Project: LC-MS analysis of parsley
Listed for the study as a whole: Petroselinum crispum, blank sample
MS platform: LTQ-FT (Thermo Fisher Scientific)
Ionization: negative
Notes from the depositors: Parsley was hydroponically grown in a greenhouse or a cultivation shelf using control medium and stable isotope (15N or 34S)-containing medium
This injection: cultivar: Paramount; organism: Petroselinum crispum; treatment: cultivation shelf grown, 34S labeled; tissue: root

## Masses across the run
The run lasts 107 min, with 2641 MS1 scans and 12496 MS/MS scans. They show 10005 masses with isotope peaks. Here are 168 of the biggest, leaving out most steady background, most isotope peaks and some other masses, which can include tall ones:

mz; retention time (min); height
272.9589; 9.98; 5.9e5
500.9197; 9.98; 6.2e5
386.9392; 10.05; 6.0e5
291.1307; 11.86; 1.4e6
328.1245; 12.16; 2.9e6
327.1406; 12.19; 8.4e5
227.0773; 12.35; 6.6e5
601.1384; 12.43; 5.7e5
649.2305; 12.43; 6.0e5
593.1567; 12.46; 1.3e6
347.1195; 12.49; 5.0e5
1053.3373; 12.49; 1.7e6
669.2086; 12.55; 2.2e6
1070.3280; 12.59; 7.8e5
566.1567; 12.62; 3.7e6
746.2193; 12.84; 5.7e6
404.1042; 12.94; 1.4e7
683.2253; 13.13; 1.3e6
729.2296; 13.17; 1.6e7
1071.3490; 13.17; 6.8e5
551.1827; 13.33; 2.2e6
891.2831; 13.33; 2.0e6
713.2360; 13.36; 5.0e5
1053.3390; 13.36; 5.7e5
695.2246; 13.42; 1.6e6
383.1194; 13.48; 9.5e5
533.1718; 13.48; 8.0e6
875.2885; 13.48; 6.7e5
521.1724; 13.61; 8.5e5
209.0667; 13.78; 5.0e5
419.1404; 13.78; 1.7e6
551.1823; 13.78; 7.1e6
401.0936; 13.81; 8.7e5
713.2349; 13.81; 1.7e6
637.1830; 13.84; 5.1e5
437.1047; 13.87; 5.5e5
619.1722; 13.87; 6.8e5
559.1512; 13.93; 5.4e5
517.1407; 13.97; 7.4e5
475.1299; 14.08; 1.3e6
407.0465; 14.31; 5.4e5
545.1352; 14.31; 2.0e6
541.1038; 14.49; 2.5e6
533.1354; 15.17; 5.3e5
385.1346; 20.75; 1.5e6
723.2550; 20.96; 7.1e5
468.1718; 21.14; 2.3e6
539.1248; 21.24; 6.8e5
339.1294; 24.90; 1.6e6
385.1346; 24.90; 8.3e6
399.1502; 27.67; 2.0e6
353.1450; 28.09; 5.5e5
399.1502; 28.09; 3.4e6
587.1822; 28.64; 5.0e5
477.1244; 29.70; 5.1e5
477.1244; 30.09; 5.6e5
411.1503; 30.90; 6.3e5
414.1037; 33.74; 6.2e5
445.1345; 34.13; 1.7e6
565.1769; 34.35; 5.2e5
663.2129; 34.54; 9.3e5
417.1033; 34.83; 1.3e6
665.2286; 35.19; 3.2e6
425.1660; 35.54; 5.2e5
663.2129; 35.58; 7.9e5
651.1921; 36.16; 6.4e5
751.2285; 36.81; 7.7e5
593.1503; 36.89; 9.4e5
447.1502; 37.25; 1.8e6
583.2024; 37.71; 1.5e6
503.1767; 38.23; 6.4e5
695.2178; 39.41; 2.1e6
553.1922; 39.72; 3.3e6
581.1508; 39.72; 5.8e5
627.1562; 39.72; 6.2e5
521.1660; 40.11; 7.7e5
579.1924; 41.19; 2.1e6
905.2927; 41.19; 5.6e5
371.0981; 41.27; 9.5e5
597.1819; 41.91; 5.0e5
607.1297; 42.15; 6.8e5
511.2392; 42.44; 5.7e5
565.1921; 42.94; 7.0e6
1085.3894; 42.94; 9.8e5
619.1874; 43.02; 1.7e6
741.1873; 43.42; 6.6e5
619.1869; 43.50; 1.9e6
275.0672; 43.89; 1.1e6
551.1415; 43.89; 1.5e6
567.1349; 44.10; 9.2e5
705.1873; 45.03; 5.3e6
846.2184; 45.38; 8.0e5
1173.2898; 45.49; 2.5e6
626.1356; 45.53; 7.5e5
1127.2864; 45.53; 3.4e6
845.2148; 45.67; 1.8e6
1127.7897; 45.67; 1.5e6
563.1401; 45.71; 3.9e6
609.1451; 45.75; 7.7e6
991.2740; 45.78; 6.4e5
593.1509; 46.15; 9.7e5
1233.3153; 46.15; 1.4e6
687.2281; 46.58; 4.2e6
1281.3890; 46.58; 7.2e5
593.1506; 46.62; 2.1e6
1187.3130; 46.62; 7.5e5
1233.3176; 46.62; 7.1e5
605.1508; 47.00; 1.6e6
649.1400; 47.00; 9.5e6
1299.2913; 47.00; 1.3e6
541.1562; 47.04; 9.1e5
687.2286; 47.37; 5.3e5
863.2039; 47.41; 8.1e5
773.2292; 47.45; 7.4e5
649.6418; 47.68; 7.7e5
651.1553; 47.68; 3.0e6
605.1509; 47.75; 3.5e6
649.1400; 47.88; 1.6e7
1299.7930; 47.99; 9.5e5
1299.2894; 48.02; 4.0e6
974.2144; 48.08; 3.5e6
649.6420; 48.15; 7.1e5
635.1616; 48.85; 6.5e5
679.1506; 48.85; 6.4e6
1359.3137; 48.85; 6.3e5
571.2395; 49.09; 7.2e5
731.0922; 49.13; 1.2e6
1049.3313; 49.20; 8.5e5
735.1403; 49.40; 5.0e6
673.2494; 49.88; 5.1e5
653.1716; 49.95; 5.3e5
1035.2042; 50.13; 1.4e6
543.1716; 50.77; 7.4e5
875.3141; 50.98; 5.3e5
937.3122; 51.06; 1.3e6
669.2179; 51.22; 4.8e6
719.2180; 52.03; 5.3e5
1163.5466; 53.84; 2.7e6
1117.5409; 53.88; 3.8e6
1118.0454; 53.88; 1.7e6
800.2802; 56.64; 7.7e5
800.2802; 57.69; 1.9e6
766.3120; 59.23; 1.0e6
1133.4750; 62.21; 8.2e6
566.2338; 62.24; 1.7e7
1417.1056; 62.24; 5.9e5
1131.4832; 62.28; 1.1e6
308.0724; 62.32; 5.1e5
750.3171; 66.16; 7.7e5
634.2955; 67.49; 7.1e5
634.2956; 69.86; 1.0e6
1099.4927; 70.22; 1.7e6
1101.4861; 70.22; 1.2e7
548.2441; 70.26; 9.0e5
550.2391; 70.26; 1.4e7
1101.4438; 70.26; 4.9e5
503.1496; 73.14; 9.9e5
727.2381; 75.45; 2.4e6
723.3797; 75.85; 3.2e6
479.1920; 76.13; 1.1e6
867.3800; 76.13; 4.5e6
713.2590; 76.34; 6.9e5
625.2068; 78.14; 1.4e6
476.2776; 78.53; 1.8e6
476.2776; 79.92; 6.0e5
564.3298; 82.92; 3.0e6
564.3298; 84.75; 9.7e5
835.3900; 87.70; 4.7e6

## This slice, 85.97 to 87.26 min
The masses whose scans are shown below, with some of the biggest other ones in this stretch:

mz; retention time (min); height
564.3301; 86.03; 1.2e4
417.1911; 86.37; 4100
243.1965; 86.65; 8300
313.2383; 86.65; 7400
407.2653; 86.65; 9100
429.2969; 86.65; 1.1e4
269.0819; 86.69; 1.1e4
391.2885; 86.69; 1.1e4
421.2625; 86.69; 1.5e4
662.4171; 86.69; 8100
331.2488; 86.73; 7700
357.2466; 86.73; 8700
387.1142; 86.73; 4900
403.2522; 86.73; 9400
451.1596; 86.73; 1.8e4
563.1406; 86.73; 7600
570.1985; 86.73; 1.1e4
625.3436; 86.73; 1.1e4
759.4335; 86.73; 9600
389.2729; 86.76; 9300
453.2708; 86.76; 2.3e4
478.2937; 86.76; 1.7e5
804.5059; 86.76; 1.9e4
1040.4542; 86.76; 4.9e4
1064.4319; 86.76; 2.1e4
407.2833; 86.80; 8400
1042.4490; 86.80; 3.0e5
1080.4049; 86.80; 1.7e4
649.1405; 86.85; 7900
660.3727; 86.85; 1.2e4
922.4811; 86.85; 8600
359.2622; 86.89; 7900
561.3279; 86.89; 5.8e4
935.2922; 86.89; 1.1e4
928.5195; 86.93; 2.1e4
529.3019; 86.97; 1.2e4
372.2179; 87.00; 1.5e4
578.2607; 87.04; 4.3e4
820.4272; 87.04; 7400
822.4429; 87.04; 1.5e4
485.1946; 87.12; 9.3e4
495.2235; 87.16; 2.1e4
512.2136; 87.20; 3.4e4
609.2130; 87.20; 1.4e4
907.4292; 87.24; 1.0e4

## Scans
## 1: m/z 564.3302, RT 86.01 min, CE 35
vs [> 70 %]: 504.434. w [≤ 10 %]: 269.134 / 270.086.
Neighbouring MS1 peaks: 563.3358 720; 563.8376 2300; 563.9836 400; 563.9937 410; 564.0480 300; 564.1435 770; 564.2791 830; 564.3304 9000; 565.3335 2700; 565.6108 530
Best ion formula, uncertain: C27H51NO9P-. Much of the strong signal is not assigned to this ion.

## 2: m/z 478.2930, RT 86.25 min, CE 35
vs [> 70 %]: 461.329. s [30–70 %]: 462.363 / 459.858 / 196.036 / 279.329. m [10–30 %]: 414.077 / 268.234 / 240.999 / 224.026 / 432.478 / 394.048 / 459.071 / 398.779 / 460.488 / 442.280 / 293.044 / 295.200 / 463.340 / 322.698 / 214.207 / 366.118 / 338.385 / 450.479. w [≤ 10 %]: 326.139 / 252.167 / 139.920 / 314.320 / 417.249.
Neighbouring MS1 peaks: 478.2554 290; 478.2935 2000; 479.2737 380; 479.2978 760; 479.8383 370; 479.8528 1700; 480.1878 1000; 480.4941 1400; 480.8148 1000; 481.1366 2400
Best ion formula, uncertain: C23H45NO7P-. A better scan would help confirm this. Much of the strong signal is not assigned to this ion.

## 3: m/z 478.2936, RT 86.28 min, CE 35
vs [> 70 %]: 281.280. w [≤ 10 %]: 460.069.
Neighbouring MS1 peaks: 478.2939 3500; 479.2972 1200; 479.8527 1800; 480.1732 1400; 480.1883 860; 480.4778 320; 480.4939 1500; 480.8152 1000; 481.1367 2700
Best ion formula, uncertain: C23H45NO7P-. A better scan would help confirm this.

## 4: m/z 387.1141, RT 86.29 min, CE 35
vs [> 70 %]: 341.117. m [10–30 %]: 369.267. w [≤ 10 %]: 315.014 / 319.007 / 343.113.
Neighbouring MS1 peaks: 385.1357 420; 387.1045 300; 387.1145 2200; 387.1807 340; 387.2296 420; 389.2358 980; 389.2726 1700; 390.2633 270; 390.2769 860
Formula candidates: C16H24N2O5PS- 0.34. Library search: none.

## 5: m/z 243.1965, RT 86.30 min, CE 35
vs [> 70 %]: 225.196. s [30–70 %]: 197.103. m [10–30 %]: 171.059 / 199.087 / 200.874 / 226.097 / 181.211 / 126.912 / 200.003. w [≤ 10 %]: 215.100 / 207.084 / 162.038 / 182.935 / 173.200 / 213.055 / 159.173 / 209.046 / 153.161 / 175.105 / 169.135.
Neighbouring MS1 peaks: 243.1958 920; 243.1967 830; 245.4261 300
Best ion formula, uncertain: C14H27O3-. Much of the strong signal is not assigned to this ion.

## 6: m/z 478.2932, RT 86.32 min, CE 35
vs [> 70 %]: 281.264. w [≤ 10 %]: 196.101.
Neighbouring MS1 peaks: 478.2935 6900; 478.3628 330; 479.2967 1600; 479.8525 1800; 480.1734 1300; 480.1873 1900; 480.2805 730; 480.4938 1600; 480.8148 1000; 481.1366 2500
Best ion formula, uncertain: C23H45NO7P-. A better scan would help confirm this.

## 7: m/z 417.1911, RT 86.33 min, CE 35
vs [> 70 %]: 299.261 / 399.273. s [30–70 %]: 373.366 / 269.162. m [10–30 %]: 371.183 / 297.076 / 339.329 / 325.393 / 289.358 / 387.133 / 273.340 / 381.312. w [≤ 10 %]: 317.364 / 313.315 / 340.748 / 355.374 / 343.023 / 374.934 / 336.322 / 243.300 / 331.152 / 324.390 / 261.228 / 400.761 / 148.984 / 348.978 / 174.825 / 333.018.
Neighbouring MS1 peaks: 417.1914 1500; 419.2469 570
Best ion formula, uncertain: C23H29O7-. Much of the strong signal is not assigned to this ion.

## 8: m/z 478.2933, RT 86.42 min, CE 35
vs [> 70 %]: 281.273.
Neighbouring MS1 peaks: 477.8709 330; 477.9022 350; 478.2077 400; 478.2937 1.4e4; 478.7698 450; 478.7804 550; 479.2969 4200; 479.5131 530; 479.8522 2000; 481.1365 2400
Tentatively the lipid LPE 18:1 (C23H46NO7P, [M-H]-). A better scan would help confirm this.

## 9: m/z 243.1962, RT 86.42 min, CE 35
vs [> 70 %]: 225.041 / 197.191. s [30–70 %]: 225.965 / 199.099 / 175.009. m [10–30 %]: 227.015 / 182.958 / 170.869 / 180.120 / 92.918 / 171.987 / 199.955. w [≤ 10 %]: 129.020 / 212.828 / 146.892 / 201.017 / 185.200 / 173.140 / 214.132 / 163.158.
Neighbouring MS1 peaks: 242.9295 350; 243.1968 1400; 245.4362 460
Best ion formula, uncertain: C14H27O3-. Much of the strong signal is not assigned to this ion.

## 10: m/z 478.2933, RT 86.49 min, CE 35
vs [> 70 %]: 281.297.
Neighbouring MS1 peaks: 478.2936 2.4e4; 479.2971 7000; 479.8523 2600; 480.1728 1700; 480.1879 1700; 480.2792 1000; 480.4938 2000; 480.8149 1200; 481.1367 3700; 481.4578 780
Best ion formula, uncertain: C23H45NO7P-. A better scan would help confirm this.

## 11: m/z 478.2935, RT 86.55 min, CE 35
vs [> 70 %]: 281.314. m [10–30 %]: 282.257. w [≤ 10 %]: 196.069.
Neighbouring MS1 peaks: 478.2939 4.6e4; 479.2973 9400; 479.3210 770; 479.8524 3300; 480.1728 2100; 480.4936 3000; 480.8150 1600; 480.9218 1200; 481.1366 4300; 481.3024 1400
Best ion formula, uncertain: C23H45NO7P-. A better scan would help confirm this.

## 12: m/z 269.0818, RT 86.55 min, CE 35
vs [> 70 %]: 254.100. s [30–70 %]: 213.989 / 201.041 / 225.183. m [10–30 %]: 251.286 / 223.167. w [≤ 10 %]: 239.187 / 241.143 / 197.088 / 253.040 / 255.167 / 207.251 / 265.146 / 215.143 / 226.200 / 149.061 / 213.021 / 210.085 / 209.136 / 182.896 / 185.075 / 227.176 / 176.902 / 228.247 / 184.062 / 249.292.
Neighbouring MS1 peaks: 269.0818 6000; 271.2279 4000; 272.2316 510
Best ion formula, uncertain: C16H13O4-. A better scan would help confirm this. Much of the strong signal is not assigned to this ion.

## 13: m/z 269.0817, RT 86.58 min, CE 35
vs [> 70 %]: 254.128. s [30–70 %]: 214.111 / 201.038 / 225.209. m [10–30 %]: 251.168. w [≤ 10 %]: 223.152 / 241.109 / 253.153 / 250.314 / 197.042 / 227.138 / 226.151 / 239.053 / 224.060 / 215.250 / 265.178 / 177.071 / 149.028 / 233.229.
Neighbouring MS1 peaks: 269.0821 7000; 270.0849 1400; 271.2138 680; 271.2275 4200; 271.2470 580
Best ion formula, uncertain: C16H13O4-. A better scan would help confirm this. Much of the strong signal is not assigned to this ion.

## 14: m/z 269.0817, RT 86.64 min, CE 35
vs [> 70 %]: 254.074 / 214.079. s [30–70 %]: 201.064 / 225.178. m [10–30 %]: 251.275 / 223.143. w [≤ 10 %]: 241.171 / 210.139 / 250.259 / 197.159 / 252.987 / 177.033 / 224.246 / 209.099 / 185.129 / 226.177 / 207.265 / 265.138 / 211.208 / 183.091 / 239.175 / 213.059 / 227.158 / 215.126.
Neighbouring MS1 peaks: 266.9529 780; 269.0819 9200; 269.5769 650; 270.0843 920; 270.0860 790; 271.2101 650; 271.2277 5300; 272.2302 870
Best ion formula, uncertain: C16H13O4-. A better scan would help confirm this. Much of the strong signal is not assigned to this ion.

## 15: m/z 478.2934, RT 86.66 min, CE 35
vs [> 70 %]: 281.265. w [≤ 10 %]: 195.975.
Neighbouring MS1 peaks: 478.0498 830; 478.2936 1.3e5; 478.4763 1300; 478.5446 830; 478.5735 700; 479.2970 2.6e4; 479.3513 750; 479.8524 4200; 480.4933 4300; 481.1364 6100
Best ion formula, uncertain: C23H45NO7P-. A better scan would help confirm this.

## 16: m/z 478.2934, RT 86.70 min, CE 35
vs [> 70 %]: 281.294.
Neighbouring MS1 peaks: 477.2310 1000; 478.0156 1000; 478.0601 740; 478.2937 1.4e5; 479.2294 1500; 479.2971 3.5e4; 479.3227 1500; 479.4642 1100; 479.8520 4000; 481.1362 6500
Best ion formula, uncertain: C23H45NO7P-. A better scan would help confirm this.

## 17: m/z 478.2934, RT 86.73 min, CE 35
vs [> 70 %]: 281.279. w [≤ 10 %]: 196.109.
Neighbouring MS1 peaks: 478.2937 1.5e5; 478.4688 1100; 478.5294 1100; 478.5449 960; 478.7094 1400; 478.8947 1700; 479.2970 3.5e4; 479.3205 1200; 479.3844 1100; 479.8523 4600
Best ion formula, uncertain: C23H45NO7P-. A better scan would help confirm this.

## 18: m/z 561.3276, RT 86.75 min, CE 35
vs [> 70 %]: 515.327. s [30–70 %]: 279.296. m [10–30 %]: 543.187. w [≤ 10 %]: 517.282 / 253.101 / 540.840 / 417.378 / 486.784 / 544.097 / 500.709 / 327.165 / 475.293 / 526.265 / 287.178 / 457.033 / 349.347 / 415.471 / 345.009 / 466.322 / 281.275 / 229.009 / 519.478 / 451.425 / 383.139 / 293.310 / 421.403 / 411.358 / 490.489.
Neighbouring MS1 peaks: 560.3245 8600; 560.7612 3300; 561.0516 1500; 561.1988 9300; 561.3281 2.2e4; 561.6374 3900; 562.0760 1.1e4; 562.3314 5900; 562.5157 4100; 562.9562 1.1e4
Best ion formula, uncertain: C28H49O11-. The spectrum may be mixed.

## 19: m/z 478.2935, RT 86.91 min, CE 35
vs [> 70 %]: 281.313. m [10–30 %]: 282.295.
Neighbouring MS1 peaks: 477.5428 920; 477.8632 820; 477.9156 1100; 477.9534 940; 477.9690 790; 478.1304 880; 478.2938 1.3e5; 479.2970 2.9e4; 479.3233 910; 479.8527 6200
Best ion formula, uncertain: C23H45NO7P-. A better scan would help confirm this.

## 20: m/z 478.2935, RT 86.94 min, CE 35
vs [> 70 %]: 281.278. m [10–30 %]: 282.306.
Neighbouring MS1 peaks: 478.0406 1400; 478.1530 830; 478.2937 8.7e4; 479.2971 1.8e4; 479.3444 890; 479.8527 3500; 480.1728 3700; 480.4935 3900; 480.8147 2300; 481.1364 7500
Best ion formula, uncertain: C23H45NO7P-. A better scan would help confirm this.

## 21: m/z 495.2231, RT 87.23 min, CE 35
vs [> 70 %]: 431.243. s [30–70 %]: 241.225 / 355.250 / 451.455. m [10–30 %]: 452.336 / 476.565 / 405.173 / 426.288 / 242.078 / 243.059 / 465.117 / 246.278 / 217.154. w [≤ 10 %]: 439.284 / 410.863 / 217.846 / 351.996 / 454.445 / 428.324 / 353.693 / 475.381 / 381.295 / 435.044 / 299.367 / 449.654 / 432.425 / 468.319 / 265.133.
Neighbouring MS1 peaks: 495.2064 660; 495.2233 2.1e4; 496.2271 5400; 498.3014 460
Best ion formula, uncertain: C25H35O10-. Much of the strong signal is not assigned to this ion.

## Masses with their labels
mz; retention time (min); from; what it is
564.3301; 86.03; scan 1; tentatively C27H51NO9P- (the spectrum may be mixed)
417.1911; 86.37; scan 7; tentatively C23H29O7- (the spectrum may be mixed)
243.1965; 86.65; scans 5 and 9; tentatively C14H27O3- (the spectrum may be mixed)
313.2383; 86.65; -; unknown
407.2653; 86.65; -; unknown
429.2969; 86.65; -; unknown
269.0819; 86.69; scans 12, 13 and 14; tentatively C16H13O4- (the spectrum may be mixed)
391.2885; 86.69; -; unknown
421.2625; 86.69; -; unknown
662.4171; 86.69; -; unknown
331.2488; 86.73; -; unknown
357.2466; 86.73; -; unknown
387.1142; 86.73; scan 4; unknown
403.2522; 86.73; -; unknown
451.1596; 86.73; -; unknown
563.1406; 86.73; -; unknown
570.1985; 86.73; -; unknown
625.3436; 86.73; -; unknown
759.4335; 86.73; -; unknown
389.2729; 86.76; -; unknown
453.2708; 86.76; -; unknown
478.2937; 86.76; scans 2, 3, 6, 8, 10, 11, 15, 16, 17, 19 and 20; tentatively LPE 18:1, C23H46NO7P [M-H]-
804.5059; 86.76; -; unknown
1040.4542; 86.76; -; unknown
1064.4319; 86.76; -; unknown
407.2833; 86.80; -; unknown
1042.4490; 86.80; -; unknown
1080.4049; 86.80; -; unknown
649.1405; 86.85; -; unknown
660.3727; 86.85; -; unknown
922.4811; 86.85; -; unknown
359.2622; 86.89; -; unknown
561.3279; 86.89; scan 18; tentatively C28H49O11- (the spectrum may be mixed)
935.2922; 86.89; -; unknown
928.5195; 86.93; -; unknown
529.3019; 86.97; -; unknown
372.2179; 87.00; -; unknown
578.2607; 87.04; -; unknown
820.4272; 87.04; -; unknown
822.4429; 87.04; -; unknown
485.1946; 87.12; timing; probably [M+Cl]- of the molecule that gives 495.2235 (tentatively C24H34O8)
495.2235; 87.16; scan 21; tentatively C25H35O10- (the spectrum may be mixed), which with 485.1946 and 512.2136 fits [M+HCOO]- of C24H34O8
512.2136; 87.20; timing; probably [M+NO3]- of the molecule that gives 495.2235 (tentatively C24H34O8)
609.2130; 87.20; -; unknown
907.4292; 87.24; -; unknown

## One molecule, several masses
- At 87.16 min, 3 masses probably come from one molecule, C24H34O8: 495.2235 [M+HCOO]-, 485.1946 [M+Cl]- and 512.2136 [M+NO3]-.